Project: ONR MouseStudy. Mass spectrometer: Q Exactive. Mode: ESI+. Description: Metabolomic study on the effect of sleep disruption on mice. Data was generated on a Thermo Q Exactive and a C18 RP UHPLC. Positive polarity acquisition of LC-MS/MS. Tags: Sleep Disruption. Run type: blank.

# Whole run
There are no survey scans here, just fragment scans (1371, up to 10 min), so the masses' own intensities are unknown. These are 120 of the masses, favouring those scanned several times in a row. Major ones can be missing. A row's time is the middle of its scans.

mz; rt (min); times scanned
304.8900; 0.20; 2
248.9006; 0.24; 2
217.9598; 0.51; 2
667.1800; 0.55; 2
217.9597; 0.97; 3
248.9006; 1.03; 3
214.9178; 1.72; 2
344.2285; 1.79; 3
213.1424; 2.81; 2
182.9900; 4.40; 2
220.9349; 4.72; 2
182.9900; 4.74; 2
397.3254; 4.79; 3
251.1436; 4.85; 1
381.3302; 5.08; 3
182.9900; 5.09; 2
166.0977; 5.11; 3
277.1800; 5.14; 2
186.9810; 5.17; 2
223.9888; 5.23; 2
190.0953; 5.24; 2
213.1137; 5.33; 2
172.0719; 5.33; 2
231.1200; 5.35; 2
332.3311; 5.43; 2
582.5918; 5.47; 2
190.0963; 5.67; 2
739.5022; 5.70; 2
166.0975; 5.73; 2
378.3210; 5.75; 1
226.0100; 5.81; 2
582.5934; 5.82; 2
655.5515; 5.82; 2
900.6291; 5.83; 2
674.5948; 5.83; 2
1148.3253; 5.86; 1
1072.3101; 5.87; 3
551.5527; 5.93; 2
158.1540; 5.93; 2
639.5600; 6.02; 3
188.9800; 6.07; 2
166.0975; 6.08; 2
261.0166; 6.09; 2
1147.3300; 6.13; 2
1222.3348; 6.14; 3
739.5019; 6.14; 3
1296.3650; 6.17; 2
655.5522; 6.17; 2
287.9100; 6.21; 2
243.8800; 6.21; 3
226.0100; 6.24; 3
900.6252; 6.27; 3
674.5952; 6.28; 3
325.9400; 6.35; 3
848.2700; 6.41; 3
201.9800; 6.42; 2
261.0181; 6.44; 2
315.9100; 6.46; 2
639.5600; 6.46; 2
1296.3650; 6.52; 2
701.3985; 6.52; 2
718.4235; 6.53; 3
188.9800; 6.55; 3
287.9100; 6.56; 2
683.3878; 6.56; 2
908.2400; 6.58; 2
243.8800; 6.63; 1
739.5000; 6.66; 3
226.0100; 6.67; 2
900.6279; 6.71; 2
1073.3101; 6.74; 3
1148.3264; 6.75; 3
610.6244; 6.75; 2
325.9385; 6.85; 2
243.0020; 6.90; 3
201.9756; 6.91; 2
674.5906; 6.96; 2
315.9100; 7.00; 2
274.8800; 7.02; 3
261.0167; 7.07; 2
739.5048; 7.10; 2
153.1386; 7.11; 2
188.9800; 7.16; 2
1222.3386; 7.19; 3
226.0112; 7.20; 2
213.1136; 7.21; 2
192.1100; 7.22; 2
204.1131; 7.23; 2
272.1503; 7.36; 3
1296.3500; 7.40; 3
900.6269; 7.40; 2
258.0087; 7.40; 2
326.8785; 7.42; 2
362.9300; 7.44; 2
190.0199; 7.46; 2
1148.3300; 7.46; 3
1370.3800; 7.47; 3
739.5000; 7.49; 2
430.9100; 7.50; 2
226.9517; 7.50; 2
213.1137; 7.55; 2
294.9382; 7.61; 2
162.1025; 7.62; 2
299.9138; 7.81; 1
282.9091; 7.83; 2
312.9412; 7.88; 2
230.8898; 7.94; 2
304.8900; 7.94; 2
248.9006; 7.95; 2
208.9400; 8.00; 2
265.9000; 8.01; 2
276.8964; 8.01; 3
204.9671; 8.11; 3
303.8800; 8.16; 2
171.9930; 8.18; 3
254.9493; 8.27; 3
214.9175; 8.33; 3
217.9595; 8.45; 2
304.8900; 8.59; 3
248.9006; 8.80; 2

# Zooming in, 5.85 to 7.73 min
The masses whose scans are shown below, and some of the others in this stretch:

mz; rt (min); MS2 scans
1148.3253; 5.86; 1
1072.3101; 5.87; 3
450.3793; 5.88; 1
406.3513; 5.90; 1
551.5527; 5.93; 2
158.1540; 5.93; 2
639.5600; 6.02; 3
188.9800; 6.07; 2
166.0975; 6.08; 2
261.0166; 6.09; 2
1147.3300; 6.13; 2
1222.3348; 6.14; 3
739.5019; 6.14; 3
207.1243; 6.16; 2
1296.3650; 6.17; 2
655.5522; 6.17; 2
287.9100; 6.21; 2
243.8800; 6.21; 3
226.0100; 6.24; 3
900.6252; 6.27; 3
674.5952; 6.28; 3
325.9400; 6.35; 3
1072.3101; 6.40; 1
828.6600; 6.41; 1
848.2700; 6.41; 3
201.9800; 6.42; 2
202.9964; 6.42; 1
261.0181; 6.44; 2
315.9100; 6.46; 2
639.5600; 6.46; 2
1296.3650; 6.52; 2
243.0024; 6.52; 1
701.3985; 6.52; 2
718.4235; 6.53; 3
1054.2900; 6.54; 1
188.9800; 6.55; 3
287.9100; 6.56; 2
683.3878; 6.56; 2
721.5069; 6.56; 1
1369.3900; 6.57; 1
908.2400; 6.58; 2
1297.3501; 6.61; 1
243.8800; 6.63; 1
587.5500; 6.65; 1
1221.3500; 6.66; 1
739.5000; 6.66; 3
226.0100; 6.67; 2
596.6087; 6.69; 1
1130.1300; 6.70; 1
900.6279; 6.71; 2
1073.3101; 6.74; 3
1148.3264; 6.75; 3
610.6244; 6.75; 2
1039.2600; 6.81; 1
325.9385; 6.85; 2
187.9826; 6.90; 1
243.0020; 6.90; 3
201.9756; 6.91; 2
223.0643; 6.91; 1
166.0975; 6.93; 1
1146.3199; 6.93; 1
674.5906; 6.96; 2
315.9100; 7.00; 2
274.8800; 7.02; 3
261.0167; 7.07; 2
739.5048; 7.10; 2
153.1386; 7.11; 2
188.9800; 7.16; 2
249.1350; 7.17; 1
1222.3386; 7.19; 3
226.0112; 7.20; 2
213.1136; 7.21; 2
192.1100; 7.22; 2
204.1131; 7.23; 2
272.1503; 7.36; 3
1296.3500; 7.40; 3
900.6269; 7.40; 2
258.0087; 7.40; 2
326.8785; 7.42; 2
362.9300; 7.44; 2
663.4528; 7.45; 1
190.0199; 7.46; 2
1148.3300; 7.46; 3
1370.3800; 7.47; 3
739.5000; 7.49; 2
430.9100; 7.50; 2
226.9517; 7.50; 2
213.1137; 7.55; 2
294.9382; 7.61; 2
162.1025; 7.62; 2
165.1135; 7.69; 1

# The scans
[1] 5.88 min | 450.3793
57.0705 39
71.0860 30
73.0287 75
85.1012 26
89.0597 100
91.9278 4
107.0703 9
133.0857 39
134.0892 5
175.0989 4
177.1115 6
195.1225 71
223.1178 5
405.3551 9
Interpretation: Likely formula C24H48O6 ([M+NH4]+, ion C24H52NO6+). (p = 0.98). Class: Carboxylic acids and derivatives.
Candidates for C24H48O6 [M+NH4]+, with the chance of each:
  0.20 CCCCCCCCCCCCCCCOCCOCCOCCOCCOC=O (in silico)
  0.80 something else
Peak assignments:
  405.3551: C23H49O5+ loss of CH3NO
  223.1178: C9H19O6+
  195.1225: C8H19O5+
  107.0703: C4H11O3+
  85.1012: C6H13+
  73.0287: C3H5O2+
  71.0860: C5H11+
  57.0705: C4H9+

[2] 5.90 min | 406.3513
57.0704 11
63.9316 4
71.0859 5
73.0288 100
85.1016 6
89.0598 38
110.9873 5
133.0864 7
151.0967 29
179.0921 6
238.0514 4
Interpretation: Likely formula C22H44O5 ([M+NH4]+, ion C22H48NO5+). (p = 0.92).
Candidates for C22H44O5 [M+NH4]+, with the chance of each:
  0.16 CCCCCCCCCCCCCCCOCCOCCOCCOC=O (in silico)
  0.84 something else
Peak assignments:
  179.0921: C7H15O5+
  151.0967: C6H15O4+
  85.1016: C6H13+
  73.0288: C3H5O2+
  71.0859: C5H11+
  57.0704: C4H9+

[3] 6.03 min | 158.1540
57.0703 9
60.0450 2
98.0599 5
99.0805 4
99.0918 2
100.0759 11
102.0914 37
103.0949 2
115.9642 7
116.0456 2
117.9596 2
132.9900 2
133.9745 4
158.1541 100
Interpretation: Likely formula C9H19NO ([M+H]+, ion C9H20NO+). (p = 0.92).
Peak assignments:
  158.1541: C9H20NO+ (precursor)
  102.0914: C5H12NO+ loss of C4H8
  100.0759: C5H10NO+ loss of C4H10
  99.0805: C6H11O+ loss of C3H9N
  60.0450: C2H6NO+ loss of C7H14
  57.0703: C4H9+ loss of C5H11NO

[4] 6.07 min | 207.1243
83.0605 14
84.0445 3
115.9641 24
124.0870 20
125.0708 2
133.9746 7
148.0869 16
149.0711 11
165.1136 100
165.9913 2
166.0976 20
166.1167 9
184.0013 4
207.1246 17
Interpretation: Ion formula C10H15N4O+; adduct and structure open. (p = 0.95).
Peak assignments:
  207.1246: C10H15N4O+ (precursor)
  166.0976: C8H12N3O+ loss of C2H3N
  165.1136: C8H13N4+ loss of C2H2O
  149.0711: C8H9N2O+ loss of C2H6N2
  148.0869: C8H10N3+ loss of C2H5NO
  124.0870: C6H10N3+ loss of C4H5NO
  83.0605: C4H7N2+ loss of C6H8N2O

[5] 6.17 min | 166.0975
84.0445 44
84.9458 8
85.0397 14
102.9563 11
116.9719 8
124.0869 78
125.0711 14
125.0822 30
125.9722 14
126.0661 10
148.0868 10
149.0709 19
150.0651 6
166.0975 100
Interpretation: Ion formula C8H12N3O+; adduct and structure open. (p = 1.00).
Peak assignments:
  166.0975: C8H12N3O+ (precursor)
  150.0651: C7H8N3O+ loss of CH4
  149.0709: C8H9N2O+ loss of NH3
  148.0868: C8H10N3+ loss of H2O
  126.0661: C5H8N3O+ loss of C3H4
  125.0711: C6H9N2O+ loss of C2H3N
  124.0869: C6H10N3+ loss of C2H2O
  85.0397: C3H5N2O+ loss of C5H7N
  84.0445: C4H6NO+ loss of C4H6N2

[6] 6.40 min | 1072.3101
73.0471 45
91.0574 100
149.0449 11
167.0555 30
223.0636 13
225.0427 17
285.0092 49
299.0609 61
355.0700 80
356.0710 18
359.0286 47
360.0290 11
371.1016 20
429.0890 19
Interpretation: Likely siloxane background ion. (p = 0.95)

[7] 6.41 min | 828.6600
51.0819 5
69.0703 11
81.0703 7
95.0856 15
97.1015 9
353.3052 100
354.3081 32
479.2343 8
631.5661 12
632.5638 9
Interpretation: MGDG 19:1_19:1, C47H86O10, [M+NH4]+; monogalactosyldiacylglycerol by its class-specific fragments.
Peak assignments:
  632.5638: C40H74NO4+ loss of C7H16O6
  631.5661: C41H75O4+ loss of C6H15NO6
  353.3052: C22H41O3+
  97.1015: C7H13+
  95.0856: C7H11+
  81.0703: C6H9+
  69.0703: C5H9+

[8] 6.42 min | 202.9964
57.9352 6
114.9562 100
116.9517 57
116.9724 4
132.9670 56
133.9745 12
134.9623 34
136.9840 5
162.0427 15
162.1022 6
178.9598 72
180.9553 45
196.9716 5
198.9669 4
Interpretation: Likely inorganic or metal-containing ion. (p = 0.80)

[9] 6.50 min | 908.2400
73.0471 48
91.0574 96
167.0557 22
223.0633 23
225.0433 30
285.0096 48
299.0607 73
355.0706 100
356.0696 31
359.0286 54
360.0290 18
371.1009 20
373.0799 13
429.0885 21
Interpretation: Likely siloxane background ion. (p = 0.95)

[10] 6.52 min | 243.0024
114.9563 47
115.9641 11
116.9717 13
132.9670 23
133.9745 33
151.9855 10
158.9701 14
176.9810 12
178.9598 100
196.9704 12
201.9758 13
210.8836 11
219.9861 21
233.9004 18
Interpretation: Likely inorganic or metal-containing ion. (p = 0.80)

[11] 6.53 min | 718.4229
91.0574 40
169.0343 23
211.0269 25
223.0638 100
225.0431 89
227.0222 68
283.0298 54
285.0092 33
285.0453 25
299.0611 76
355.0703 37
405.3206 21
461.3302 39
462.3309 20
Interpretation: Likely siloxane background ion. (p = 0.95)

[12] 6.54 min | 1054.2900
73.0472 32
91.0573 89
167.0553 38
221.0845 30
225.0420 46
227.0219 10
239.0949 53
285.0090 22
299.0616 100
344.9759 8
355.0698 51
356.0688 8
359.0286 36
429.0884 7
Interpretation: Likely siloxane background ion. (p = 0.95)

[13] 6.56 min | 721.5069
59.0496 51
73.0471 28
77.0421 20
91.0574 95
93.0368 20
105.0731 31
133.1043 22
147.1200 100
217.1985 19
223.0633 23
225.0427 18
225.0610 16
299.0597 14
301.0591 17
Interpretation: No confident match or formula.

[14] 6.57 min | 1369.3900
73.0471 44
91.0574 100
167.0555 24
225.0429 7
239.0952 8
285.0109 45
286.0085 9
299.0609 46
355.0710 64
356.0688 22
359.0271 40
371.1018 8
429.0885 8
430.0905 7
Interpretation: Likely siloxane background ion. (p = 0.95)

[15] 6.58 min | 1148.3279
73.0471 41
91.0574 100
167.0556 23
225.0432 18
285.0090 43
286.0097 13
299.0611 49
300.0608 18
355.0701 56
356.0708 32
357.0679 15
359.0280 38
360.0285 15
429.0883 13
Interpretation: Likely siloxane background ion. (p = 0.95)

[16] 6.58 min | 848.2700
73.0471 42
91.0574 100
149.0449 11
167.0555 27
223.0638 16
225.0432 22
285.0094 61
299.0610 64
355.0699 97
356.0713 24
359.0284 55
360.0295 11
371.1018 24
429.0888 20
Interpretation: Likely siloxane background ion. (p = 0.95)

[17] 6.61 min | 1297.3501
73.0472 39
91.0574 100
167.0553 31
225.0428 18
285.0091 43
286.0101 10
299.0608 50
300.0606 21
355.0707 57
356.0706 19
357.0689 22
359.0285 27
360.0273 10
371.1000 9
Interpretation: Likely siloxane background ion. (p = 0.95)

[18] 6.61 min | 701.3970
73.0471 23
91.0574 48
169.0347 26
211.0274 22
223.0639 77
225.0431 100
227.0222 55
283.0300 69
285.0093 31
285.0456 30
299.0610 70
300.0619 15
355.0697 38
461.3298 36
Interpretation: Likely siloxane background ion. (p = 0.95)

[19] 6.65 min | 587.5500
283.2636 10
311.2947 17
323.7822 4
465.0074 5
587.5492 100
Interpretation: Tentatively N-[2-(hexadecanoylamino)ethyl]octadecanamide, CCCCCCCCCCCCCCCCCC(=O)NCCNC(=O)CCCCCCCCCCCCCCC or a related isomer (C36H72N2O2, [M+Na]+). Another ion of the same compound would help confirm this. (p = 0.69).
Peak assignments:
  587.5492: C36H72N2NaO2+ (precursor)
  311.2947: C20H39O2+
  283.2636: C18H35O2+

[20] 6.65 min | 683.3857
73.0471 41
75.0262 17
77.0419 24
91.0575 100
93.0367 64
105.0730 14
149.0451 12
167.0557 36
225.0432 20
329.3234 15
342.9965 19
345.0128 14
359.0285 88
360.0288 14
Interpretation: Likely siloxane background ion. (p = 0.95)

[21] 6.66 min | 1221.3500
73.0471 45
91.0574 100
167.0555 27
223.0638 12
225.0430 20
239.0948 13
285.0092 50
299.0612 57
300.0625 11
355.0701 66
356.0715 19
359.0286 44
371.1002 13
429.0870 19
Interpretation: Likely siloxane background ion. (p = 0.95)

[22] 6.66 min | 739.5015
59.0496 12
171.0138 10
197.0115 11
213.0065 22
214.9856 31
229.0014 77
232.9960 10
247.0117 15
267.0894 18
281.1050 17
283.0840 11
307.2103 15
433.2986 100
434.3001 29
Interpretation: Ranked ion formulas (unconfirmed): C40H72N2O8P+ 0.11.

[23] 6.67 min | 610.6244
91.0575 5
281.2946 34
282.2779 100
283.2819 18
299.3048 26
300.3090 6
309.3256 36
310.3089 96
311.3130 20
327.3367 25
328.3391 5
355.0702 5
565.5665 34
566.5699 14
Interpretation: Ion formula C38H80N3O2+; adduct and structure open. Another ion of the same compound would help confirm this. (p = 0.92).
Peak assignments:
  565.5665: C36H73N2O2+ loss of C2H7N
  327.3367: C20H43N2O+
  310.3089: C20H40NO+
  309.3256: C20H41N2+
  299.3048: C18H39N2O+
  282.2779: C18H36NO+
  281.2946: C18H37N2+

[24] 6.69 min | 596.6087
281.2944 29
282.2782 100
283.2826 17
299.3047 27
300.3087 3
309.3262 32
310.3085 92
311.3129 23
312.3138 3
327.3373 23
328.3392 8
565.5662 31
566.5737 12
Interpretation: Tentatively N-[2-(heptadecanoylamino)ethyl]octadecanamide, CCCCCCCCCCCCCCCCCC(=O)NCCNC(=O)CCCCCCCCCCCCCCCC or a related isomer (C37H74N2O2, [M+NH4]+). (p = 0.51).
Peak assignments:
  565.5662: C36H73N2O2+ loss of CH5N
  327.3373: C20H43N2O+
  310.3085: C20H40NO+
  309.3262: C20H41N2+
  299.3047: C18H39N2O+
  282.2782: C18H36NO+
  281.2944: C18H37N2+

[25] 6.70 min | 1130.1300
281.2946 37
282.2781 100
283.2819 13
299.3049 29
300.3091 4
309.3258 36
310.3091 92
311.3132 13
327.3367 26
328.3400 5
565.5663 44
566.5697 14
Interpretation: Elutes with scan 19, and together they fit one molecule, C36H72N2O2, as [M+Na]+ there and [2M+H]+ here. So this ion is probably C72H145N4O4+.
Peak assignments:
  327.3367: C20H43N2O+
  309.3258: C20H41N2+
  299.3049: C18H39N2O+
  282.2781: C18H36NO+
  281.2946: C18H37N2+

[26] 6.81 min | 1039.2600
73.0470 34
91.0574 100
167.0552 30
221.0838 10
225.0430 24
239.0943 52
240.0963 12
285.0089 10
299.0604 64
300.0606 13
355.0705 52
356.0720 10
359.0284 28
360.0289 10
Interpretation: Likely siloxane background ion. (p = 0.95)

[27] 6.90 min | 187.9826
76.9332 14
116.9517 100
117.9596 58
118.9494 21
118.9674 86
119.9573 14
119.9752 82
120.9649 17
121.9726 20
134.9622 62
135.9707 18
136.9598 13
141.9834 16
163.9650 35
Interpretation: Likely inorganic or metal-containing ion. (p = 0.80)

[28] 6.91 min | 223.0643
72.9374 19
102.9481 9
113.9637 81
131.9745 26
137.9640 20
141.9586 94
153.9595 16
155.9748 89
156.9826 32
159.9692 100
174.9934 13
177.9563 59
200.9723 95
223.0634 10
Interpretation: Likely inorganic or metal-containing ion. (p = 0.80)

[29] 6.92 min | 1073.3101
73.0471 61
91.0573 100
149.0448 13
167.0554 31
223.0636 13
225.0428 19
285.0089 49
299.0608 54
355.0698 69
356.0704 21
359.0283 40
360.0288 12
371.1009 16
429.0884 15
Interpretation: Likely siloxane background ion. (p = 0.95)

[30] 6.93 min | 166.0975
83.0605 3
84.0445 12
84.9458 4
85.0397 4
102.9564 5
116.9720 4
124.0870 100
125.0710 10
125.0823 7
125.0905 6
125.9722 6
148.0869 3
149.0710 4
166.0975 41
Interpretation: Likely formula C8H11N3O ([M+H]+, ion C8H12N3O+). (p = 0.86).
Candidates for C8H11N3O [M+H]+, with the chance of each:
  0.09 N-(2,5-dimethylpyrimidin-4-yl)acetamide, CC(=O)Nc1nc(C)ncc1C (in silico)
  0.04 CC(=O)Nc1cnc(C)nc1C (in silico)
  0.04 CC(=O)Nc1nc(C)cnc1C (in silico)
  0.83 something else
Peak assignments:
  166.0975: C8H12N3O+ (precursor)
  125.0710: C6H9N2O+ loss of C2H3N
  124.0870: C6H10N3+ loss of C2H2O
  84.0445: C4H6NO+ loss of C4H6N2

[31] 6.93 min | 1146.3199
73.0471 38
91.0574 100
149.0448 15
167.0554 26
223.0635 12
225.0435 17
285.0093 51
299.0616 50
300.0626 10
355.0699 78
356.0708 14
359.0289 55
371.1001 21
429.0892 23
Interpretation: Likely siloxane background ion. (p = 0.95)

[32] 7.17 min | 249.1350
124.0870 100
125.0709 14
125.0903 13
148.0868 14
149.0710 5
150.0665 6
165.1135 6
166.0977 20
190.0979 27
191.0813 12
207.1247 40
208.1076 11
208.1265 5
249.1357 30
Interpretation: Formula C12H16N4O2 ([M+H]+), rings plus double bonds: 7. No structure assigned.
Peak assignments:
  249.1357: C12H17N4O2+ (precursor)
  208.1076: C10H14N3O2+ loss of C2H3N
  207.1247: C10H15N4O+ loss of C2H2O
  191.0813: C10H11N2O2+ loss of C2H6N2
  190.0979: C10H12N3O+ loss of C2H5NO
  166.0977: C8H12N3O+ loss of C4H5NO
  165.1135: C8H13N4+ loss of C4H4O2
  150.0665: C7H8N3O+ loss of C5H9NO
  149.0710: C8H9N2O+ loss of C4H8N2O
  148.0868: C8H10N3+ loss of C4H7NO2
  125.0709: C6H9N2O+ loss of C6H8N2O
  124.0870: C6H10N3+ loss of C6H7NO2

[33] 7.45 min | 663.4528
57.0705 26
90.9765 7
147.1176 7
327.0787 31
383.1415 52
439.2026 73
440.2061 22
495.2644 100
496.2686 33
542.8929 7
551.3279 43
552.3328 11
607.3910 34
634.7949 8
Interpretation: [M+H]+ of C42H63O4P. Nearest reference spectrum Tris(2,4-di-tert-butylphenyl)phosphate, CC(C)(C)c1ccc(OP(=O)(Oc2ccc(C(C)(C)C)cc2C(C)(C)C)Oc2ccc(C(C)(C)C)cc2C(C)(C)C)c(C(C)(C)C)c1; the fit is partial, so an isomer is as likely. Belongs to Organic phosphoric acids and derivatives.
Peak assignments:
  607.3910: C38H56O4P+ loss of C4H8
  551.3279: C34H48O4P+ loss of C8H16
  495.2644: C30H40O4P+ loss of C12H24
  439.2026: C26H32O4P+
  383.1415: C22H24O4P+

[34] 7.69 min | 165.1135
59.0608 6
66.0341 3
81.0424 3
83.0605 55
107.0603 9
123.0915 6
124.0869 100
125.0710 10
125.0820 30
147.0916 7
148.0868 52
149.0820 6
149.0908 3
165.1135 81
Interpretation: Ion formula C8H13N4+; adduct and structure open. (p = 1.00).
Peak assignments:
  165.1135: C8H13N4+ (precursor)
  149.0820: C7H9N4+ loss of CH4
  148.0868: C8H10N3+ loss of NH3
  125.0820: C5H9N4+ loss of C3H4
  124.0869: C6H10N3+ loss of C2H3N
  123.0915: C7H11N2+ loss of CH2N2
  107.0603: C6H7N2+ loss of C2H6N2
  83.0605: C4H7N2+ loss of C4H6N2
  59.0608: C2H7N2+ loss of C6H6N2

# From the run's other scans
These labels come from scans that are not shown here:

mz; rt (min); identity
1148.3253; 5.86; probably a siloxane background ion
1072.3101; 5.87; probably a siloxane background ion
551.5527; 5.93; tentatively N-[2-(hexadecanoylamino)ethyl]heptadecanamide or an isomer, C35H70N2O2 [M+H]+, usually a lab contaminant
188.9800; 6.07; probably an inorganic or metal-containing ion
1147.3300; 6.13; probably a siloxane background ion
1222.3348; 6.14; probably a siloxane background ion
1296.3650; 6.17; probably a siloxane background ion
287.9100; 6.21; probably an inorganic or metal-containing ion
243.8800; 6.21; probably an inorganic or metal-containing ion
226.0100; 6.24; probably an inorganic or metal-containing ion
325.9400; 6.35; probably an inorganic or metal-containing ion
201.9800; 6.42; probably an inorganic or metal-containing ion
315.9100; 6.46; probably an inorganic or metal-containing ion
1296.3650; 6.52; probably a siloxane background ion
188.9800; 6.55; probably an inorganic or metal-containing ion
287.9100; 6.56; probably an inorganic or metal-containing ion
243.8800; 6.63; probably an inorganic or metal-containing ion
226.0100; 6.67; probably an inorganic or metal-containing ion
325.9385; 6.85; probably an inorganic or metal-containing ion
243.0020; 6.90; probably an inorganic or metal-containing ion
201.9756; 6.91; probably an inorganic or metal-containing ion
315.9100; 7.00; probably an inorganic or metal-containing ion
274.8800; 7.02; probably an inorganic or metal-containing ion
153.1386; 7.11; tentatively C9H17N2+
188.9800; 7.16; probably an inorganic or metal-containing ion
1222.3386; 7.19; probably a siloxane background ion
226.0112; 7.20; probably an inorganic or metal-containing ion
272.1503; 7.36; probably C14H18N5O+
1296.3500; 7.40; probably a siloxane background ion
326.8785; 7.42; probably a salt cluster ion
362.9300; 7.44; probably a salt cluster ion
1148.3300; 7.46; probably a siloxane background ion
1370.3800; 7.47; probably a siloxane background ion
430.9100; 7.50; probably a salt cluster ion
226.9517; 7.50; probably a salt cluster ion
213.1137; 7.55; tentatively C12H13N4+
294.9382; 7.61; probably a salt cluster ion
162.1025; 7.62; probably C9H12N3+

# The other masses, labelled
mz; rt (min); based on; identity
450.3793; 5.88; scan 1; probably C24H48O6 [M+NH4]+
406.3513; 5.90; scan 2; probably C22H44O5 [M+NH4]+
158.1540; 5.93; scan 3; probably C9H19NO [M+H]+
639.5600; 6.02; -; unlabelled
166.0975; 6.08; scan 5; C8H12N3O+
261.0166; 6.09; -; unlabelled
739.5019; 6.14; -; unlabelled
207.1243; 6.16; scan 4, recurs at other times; C10H15N4O+ (perhaps background, or a peak's tail)
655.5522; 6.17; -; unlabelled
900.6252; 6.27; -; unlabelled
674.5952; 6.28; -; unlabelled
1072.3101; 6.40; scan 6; probably a siloxane background ion
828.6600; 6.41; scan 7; MGDG 19:1_19:1, C47H86O10 [M+NH4]+
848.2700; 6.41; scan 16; probably a siloxane background ion
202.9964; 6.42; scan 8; probably an inorganic or metal-containing ion
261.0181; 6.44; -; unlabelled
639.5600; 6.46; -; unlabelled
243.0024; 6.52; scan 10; probably an inorganic or metal-containing ion
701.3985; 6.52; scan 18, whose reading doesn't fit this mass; unlabelled
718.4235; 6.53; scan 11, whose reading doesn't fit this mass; unlabelled
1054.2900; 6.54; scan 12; probably a siloxane background ion
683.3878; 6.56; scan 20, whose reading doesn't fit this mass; unlabelled
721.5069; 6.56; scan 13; unlabelled
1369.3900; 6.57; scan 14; probably a siloxane background ion
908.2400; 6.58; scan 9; probably a siloxane background ion
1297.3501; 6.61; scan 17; probably a siloxane background ion
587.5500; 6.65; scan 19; tentatively N-[2-(hexadecanoylamino)ethyl]octadecanamide or an isomer, C36H72N2O2 [M+Na]+, usually a lab contaminant
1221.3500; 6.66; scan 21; probably a siloxane background ion
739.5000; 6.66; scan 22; unlabelled
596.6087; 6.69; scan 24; tentatively N-[2-(heptadecanoylamino)ethyl]octadecanamide or an isomer, C37H74N2O2 [M+NH4]+, usually a lab contaminant
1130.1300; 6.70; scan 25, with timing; probably [2M+H]+ of the molecule that gives 587.5500 (tentatively N-[2-(hexadecanoylamino)ethyl]octadecanamide or an isomer), usually a lab contaminant
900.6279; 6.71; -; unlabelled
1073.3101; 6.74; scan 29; probably a siloxane background ion
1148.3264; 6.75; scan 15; probably a siloxane background ion
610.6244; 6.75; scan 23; probably C38H80N3O2+
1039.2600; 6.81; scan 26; probably a siloxane background ion
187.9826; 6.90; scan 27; probably an inorganic or metal-containing ion
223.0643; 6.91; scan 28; probably an inorganic or metal-containing ion
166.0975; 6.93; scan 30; probably C8H11N3O [M+H]+
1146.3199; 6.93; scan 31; probably a siloxane background ion
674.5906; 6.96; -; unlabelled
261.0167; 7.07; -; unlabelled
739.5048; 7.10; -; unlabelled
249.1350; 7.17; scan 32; probably C12H16N4O2 [M+H]+
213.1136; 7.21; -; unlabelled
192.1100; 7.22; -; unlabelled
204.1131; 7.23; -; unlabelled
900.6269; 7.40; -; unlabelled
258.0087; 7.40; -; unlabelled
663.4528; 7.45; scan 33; tentatively Tris(2,4-di-tert-butylphenyl)phosphate or an isomer, C42H63O4P [M+H]+, usually a lab contaminant
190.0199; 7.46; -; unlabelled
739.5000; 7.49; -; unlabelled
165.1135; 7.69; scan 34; C8H13N4+

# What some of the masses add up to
- At 6.65 min, 2 masses probably come from one molecule, tentatively N-[2-(hexadecanoylamino)ethyl]octadecanamide or an isomer (C36H72N2O2), usually a lab contaminant: 587.5500 [M+Na]+ and 1130.1300 [2M+H]+.